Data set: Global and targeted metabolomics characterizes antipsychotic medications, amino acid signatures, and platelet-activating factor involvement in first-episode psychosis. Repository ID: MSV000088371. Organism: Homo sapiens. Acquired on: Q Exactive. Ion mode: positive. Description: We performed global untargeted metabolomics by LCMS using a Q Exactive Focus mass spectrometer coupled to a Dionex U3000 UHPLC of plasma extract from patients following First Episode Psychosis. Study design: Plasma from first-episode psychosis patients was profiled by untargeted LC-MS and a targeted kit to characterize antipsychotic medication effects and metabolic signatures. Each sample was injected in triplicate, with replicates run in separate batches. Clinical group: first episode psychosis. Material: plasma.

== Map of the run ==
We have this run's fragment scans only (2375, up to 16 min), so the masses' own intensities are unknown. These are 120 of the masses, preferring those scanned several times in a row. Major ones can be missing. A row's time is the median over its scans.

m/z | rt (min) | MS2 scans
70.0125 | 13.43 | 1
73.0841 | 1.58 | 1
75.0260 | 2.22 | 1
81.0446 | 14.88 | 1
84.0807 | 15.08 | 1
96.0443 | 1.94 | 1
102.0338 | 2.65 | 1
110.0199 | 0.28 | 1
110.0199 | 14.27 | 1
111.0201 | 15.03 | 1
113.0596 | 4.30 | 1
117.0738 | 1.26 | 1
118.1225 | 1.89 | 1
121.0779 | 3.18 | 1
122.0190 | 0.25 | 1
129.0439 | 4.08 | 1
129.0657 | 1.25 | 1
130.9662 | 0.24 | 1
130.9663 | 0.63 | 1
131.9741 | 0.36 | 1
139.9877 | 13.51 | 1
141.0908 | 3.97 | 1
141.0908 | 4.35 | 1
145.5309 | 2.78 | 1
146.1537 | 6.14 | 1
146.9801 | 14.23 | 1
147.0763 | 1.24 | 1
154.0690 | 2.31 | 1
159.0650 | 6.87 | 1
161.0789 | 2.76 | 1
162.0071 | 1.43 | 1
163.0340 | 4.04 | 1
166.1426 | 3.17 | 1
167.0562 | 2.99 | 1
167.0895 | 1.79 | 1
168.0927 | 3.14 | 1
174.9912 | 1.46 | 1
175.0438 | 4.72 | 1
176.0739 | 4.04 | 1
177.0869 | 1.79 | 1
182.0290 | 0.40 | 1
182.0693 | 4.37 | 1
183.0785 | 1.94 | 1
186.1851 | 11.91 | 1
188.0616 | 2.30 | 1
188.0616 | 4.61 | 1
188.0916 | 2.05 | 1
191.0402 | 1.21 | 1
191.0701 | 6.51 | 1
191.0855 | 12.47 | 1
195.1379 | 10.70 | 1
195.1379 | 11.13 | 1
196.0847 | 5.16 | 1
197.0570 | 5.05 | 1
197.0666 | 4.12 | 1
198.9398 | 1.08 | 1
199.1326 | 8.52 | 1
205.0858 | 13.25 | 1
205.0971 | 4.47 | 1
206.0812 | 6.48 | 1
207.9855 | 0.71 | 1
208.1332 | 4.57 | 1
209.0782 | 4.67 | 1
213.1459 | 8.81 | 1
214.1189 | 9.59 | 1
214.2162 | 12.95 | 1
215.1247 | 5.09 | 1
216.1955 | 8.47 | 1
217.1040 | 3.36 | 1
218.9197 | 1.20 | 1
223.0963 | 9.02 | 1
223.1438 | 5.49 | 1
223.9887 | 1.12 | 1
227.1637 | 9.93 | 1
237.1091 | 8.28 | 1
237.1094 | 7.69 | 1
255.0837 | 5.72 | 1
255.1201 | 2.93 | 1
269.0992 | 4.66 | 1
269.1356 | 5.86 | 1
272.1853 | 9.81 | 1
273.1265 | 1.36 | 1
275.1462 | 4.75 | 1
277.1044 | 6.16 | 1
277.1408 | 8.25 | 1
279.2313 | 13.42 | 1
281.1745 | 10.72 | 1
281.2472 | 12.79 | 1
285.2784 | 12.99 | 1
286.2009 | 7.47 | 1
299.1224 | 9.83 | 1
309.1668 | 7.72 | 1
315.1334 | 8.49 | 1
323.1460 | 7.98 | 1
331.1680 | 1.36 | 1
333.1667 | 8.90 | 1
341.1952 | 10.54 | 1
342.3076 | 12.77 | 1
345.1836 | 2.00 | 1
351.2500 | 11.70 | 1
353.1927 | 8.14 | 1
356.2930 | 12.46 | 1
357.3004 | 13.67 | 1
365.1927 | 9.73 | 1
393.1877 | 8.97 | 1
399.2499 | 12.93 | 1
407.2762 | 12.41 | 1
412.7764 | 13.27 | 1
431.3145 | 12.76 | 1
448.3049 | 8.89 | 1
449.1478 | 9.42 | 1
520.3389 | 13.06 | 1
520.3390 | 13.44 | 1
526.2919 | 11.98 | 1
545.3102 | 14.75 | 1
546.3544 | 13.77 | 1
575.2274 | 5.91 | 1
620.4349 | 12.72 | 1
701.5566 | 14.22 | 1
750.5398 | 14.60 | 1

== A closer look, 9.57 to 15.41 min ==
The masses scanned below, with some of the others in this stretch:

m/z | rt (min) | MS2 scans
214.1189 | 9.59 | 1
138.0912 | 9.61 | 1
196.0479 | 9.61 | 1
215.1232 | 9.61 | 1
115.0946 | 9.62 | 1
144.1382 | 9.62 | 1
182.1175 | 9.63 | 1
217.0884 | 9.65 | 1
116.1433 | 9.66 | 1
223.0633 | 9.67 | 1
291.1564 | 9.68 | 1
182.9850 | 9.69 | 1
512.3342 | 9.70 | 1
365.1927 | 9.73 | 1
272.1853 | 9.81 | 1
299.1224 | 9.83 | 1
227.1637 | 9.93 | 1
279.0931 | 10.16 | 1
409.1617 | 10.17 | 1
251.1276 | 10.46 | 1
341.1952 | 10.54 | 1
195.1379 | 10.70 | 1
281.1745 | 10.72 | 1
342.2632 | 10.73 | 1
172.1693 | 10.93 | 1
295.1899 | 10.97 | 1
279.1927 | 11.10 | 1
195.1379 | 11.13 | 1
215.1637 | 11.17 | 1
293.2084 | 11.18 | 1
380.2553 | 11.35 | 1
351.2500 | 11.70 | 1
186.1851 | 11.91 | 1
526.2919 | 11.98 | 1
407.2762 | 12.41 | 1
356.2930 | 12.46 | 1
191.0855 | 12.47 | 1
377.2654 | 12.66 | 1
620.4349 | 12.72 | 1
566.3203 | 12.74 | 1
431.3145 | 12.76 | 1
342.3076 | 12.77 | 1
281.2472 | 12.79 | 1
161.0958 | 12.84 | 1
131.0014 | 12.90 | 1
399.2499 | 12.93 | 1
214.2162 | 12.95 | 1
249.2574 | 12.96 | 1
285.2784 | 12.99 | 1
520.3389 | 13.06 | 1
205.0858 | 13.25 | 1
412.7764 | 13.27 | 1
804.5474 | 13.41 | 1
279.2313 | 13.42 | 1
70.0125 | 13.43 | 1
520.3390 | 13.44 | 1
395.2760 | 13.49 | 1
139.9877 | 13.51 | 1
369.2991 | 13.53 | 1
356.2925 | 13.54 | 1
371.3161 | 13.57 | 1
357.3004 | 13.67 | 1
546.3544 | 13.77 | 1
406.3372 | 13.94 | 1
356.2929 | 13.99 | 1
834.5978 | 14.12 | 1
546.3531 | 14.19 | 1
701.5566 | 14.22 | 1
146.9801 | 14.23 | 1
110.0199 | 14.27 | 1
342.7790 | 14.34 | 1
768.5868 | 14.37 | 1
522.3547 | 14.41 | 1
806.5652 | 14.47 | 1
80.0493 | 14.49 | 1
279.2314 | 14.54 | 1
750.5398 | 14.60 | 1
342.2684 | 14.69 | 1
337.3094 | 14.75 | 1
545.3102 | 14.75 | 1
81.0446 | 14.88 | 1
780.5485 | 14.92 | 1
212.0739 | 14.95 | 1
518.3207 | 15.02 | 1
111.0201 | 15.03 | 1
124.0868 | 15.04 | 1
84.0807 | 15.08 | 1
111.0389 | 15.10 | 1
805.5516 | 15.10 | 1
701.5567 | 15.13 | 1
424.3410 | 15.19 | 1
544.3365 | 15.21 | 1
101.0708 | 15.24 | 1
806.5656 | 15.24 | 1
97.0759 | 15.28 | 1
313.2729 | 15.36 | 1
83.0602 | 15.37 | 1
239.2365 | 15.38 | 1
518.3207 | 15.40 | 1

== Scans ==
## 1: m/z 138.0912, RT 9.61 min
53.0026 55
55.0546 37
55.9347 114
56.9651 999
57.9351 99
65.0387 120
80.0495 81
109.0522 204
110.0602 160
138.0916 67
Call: Losses from the precursor: C2H4 to 110.0602. Composition C8H12NO+; not identified further. Much of the strong signal is not assigned to this ion.

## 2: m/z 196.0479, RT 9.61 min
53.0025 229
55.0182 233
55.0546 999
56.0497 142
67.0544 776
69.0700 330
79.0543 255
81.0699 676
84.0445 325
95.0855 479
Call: Small ions: 84.0445 C4H6NO+, 56.0497 C3H6N+, 55.0182 C3H3O+. Commonly read as 84.0445 (glutamate or glutamine fragment), though other structures fit. No confident formula. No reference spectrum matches.

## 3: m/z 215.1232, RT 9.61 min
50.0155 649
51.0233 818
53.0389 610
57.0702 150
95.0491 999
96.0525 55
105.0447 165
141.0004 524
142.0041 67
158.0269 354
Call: Small ions: 57.0702 C4H9+, 53.0389 C4H5+, 51.0233 C4H3+. No confident formula. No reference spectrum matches.

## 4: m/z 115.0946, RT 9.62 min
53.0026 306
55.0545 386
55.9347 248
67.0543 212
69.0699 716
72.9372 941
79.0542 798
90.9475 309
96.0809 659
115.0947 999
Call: Composition C6H12NO+; not identified further. The selected precursor is its M+1 isotope peak.

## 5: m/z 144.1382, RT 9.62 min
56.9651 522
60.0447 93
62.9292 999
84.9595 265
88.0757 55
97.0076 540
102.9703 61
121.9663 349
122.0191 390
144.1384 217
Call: Assigned ions: 88.0757 C4H10NO+, 60.0447 C2H6NO+. Composition C8H18NO+; not identified further. Much of the strong signal is not assigned to this ion.

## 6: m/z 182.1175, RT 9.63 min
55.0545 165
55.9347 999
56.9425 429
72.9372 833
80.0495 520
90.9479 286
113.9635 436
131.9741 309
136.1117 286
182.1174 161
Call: Losses from the precursor: CH2O2 to 136.1117. Small ions: 136.1117 C9H14N+, 80.0495 C5H6N+, 55.0545 C4H7+. No confident formula. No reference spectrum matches.

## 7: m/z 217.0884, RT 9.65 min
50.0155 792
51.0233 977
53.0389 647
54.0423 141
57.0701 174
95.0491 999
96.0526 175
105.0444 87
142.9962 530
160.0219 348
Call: Formula candidates: C10H17O3S+ 0.55. If C10H17O3S+: peaks explained: 95.0491 C6H7O+, 57.0701 C4H9+, 53.0389 C4H5+, 51.0233 C4H3+. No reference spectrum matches.

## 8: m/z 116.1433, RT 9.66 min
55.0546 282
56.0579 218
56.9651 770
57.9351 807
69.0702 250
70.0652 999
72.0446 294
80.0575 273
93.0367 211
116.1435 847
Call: No confident formula. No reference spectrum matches.

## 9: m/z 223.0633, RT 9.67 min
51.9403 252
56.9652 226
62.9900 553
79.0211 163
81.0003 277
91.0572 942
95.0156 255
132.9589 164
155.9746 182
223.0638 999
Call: No confident formula. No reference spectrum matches.

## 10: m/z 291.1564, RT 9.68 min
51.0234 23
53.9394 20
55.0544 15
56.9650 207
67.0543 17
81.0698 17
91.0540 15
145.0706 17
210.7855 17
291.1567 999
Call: Ion formula probably C15H24NaO4+.

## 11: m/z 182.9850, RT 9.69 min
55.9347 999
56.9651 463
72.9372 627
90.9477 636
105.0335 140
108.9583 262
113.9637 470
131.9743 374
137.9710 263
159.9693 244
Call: Likely inorganic or metal-containing ion.

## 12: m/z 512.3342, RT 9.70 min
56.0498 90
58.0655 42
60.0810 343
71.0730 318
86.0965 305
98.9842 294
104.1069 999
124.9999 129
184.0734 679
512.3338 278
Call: Fragments: 184.0734 C5H15NO4P+, 104.1069 C5H14NO+, 86.0965 C5H12N+, 60.0810 C3H10N+. A weak lead: LPC 16:0;O, C24H50NO8P, [M+H]+.

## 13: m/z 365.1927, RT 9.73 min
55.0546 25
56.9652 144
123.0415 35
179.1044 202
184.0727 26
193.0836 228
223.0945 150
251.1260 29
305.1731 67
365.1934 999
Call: Losses from the precursor: C2H4O2 to 305.1731. C18H30NaO6+; most likely C18H30O6 as [M+Na]+. No structure assigned.

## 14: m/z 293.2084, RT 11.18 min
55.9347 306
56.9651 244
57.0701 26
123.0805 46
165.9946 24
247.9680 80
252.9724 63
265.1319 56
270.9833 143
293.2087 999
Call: Small ions: 57.0701 C4H9+. No confident formula. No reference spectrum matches.

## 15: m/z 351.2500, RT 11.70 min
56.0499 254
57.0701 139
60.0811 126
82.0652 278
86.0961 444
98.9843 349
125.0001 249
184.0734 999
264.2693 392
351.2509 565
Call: Small ions: 86.0961 C5H12N+, 82.0652 C5H8N+, 60.0811 C3H10N+, 57.0701 C4H9+, 56.0499 C3H6N+. No confident formula. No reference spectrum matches.

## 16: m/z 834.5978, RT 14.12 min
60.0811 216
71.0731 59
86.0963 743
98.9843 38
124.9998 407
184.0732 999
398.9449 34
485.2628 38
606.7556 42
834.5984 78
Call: PC 40:6, C48H84NO8P, [M+H]+; phosphatidylcholine by its class-specific fragments.

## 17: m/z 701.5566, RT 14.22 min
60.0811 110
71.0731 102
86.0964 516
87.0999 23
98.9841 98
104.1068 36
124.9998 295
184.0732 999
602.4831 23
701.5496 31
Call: Assigned ions: 184.0732 C5H15NO4P+, 124.9998 C2H6O4P+, 86.0964 C5H12N+, 60.0811 C3H10N+. sphingomyelin; SM 34:2;O2; C39H77N2O6P; [M+H]+.

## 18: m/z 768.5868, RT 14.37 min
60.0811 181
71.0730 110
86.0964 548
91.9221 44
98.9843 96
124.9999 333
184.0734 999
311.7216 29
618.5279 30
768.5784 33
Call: Lipid: PC O-36:4 (C44H82NO7P, [M+H]+).

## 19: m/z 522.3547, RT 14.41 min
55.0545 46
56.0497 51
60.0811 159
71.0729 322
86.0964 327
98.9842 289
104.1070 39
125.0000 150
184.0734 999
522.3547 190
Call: Level 3: LPC 18:1 | C26H52NO7P | [M+H]+.

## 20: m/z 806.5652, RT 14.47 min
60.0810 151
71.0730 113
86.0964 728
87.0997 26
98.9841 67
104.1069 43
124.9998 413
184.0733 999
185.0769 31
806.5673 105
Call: Lipid PC 38:6 (C46H80NO8P, [M+H]+); chains and positions are not fixed.

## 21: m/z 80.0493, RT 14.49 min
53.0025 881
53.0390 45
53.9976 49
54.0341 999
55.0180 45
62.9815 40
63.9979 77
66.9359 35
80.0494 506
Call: Assigned ions: 54.0341 C3H4N+, 53.0390 C4H5+. Composition C5H6N+; not identified further.

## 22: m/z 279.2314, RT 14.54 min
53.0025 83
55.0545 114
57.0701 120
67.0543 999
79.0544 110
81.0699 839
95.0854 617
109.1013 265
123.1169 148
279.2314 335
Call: Assigned ions: 109.1013 C8H13+, 95.0854 C7H11+, 81.0699 C6H9+, 67.0543 C5H7+. Composition C18H31O2+; not identified further.

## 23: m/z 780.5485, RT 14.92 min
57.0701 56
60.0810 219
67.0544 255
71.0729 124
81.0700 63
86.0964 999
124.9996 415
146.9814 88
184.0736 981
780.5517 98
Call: Composition C44H79NO8P+; not identified further.

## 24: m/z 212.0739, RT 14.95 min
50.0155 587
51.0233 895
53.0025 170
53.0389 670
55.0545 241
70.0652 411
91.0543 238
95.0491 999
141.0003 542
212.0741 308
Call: Fragments: 141.0003 C6H5O2S+, 95.0491 C6H7O+, 53.0389 C4H5+, 51.0233 C4H3+. Ion formula probably C10H14NO2S+.
Chance of each structure for C10H13NO2S [M+H]+: 1-(benzenesulfonyl)pyrrolidine, O=S(=O)(c1ccccc1)N1CCCC1, p=0.44; none of these, p=0.56

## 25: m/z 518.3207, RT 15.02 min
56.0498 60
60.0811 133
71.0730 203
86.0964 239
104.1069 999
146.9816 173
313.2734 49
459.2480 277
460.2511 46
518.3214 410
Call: The precursor loses C3H9N (trimethylamine) to 459.2480. Marker ions: 104.1069 choline. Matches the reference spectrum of LPC 16:0: C24H50NO7P, ion [M+Na]+.

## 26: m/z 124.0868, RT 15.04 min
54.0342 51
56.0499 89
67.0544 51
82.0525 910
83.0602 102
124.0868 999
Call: C6H10N3+; most likely C6H9N3 as [M+H]+. No structure assigned.
Chance of each structure for C6H9N3 [M+H]+: Ampyzine, CN(C)c1cnccn1, p=0.26; N-(5-methylpyrazol-1-yl)ethanimine, CC=Nn1nccc1C, p=0.05; 2-(1H-imidazol-2-yl)-N-methylethanimine, CN=CCc1ncc[nH]1, p=0.03; none of these, p=0.66

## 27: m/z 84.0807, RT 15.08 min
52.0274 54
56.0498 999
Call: Composition C5H10N+; not identified further. May be an in-source fragment.

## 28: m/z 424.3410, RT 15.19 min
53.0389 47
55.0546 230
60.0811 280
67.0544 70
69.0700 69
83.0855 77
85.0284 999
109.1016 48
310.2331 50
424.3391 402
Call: Composition C25H46NO4+; not identified further.

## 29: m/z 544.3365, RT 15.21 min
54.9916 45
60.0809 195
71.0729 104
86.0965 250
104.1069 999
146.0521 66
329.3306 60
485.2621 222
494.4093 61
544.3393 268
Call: C26H52NNaO7P+; most likely C26H52NO7P as [M+Na]+. No structure assigned.

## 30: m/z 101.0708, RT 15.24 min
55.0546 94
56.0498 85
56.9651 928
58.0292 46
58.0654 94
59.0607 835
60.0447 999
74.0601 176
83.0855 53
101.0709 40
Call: Composition C4H9N2O+; not identified further.

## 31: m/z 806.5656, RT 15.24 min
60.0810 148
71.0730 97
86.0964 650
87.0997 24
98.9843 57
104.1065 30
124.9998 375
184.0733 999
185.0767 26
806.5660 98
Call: Lipid PC 38:6 (C46H80NO8P, [M+H]+); chains and positions are not fixed.

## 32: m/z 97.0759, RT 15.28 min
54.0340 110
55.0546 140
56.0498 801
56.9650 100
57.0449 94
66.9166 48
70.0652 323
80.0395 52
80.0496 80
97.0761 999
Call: Peaks explained: 70.0652 C4H8N+, 56.0498 C3H6N+, 55.0546 C4H7+. Ion formula probably C5H9N2+.

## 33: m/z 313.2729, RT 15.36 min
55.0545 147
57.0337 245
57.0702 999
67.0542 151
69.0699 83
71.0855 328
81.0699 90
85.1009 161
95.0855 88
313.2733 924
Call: Peaks explained: 71.0855 C5H11+, 57.0702 C4H9+. Composition C19H37O3+; not identified further.

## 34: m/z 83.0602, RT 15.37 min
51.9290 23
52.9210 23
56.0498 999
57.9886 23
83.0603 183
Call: C4H7N2+; most likely C4H6N2 as [M+H]+. No structure assigned. Class: Azoles.
Chance of each structure for C4H6N2 [M+H]+: Fomepizole, Cc1cn[nH]c1, p=0.25; 1-Methylimidazole, Cn1ccnc1, p=0.09; 4-methylimidazole, Cc1cnc[nH]1, p=0.05; none of these, p=0.61

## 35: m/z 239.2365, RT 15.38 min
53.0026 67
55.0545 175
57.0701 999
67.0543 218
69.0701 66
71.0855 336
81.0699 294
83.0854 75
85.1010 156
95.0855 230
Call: Fragment formulas: 95.0855 C7H11+, 81.0699 C6H9+, 71.0855 C5H11+, 67.0543 C5H7+, 57.0701 C4H9+, 55.0545 C4H7+. Composition C16H31O+; not identified further.

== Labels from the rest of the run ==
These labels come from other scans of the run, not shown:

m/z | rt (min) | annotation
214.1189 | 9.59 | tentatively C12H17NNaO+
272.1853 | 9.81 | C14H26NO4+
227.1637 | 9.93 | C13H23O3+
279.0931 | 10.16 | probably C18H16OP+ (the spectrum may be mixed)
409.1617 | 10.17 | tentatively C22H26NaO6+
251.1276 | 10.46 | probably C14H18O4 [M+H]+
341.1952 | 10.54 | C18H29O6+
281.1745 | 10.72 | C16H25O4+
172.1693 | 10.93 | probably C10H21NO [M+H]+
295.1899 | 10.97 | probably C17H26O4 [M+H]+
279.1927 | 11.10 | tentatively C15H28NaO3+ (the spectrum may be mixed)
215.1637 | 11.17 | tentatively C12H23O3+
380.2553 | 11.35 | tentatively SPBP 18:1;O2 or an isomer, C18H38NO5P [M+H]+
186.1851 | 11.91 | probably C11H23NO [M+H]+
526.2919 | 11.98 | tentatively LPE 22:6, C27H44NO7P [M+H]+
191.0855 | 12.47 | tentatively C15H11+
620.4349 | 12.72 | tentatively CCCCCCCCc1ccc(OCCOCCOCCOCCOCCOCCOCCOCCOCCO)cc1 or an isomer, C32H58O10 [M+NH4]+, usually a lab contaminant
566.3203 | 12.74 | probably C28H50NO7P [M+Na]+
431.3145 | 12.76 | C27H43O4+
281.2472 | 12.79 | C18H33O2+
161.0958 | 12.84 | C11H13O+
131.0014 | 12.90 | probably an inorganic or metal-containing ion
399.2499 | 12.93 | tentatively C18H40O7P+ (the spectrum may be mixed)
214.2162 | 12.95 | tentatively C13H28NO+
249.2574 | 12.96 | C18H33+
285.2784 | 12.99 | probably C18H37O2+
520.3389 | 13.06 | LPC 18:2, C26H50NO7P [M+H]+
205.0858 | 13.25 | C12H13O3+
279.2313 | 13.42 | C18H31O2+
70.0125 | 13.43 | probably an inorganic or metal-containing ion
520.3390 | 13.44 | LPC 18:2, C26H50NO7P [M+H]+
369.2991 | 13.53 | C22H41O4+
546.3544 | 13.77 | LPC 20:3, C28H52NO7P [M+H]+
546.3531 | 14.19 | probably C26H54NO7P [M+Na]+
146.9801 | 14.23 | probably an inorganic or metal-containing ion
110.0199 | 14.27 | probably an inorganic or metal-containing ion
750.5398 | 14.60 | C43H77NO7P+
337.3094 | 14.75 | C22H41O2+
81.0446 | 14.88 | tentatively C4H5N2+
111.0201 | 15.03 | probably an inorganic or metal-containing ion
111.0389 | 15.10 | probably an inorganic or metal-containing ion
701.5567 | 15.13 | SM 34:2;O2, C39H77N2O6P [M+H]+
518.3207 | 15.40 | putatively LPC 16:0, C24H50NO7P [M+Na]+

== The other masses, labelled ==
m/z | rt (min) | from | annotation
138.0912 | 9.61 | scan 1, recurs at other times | probably C8H12NO+ (the spectrum may be mixed) (perhaps background, or a peak's tail)
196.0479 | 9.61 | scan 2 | unlabelled
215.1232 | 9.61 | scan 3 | unlabelled
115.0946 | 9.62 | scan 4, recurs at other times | perhaps an isotope peak of C6H12NO+ (perhaps background, or a peak's tail)
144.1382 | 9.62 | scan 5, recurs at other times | probably C8H18NO+ (the spectrum may be mixed) (perhaps background, or a peak's tail)
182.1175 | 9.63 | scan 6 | unlabelled
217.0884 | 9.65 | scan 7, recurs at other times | unlabelled (perhaps background, or a peak's tail)
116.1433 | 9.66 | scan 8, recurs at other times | unlabelled (perhaps background, or a peak's tail)
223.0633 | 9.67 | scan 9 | unlabelled
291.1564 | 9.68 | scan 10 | tentatively C15H24NaO4+
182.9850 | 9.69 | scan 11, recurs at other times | probably an inorganic or metal-containing ion (perhaps background, or a peak's tail)
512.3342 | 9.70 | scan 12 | tentatively LPC 16:0;O, C24H50NO8P [M+H]+
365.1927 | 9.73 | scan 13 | probably C18H30O6 [M+Na]+
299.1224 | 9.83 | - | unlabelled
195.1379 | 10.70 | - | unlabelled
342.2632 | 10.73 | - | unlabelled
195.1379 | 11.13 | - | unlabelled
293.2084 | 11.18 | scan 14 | unlabelled
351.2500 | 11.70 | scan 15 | unlabelled
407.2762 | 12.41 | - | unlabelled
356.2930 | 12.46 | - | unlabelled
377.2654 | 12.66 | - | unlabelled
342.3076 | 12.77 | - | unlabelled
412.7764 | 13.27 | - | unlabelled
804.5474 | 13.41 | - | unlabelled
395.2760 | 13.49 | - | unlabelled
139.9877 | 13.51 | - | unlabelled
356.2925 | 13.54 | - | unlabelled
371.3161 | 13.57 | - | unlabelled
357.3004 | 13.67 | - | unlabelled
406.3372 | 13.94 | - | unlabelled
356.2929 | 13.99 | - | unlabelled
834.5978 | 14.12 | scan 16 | PC 40:6, C48H84NO8P [M+H]+
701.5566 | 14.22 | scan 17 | SM 34:2;O2, C39H77N2O6P [M+H]+
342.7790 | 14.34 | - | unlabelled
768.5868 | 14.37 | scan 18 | PC O-36:4, C44H82NO7P [M+H]+
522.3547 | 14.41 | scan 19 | LPC 18:1, C26H52NO7P [M+H]+
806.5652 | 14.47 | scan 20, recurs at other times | PC 38:6, C46H80NO8P [M+H]+ (perhaps background, or a peak's tail)
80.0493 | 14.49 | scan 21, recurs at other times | C5H6N+ (perhaps background, or a peak's tail)
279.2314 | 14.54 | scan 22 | C18H31O2+
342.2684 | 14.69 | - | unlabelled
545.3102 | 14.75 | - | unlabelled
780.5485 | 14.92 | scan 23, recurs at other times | C44H79NO8P+ (perhaps background, or a peak's tail)
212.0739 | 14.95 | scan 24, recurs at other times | tentatively C10H14NO2S+ (perhaps background, or a peak's tail)
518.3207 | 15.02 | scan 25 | putatively LPC 16:0, C24H50NO7P [M+Na]+
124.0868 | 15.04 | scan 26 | probably C6H9N3 [M+H]+
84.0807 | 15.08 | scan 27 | C5H10N+
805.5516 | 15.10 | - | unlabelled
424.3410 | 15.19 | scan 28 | C25H46NO4+
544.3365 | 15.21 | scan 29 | probably C26H52NO7P [M+Na]+
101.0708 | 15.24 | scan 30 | C4H9N2O+
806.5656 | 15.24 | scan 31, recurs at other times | PC 38:6, C46H80NO8P [M+H]+ (perhaps background, or a peak's tail)
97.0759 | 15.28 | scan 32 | tentatively C5H9N2+
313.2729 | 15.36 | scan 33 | C19H37O3+
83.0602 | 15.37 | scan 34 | probably C4H6N2 [M+H]+
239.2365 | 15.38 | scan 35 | C16H31O+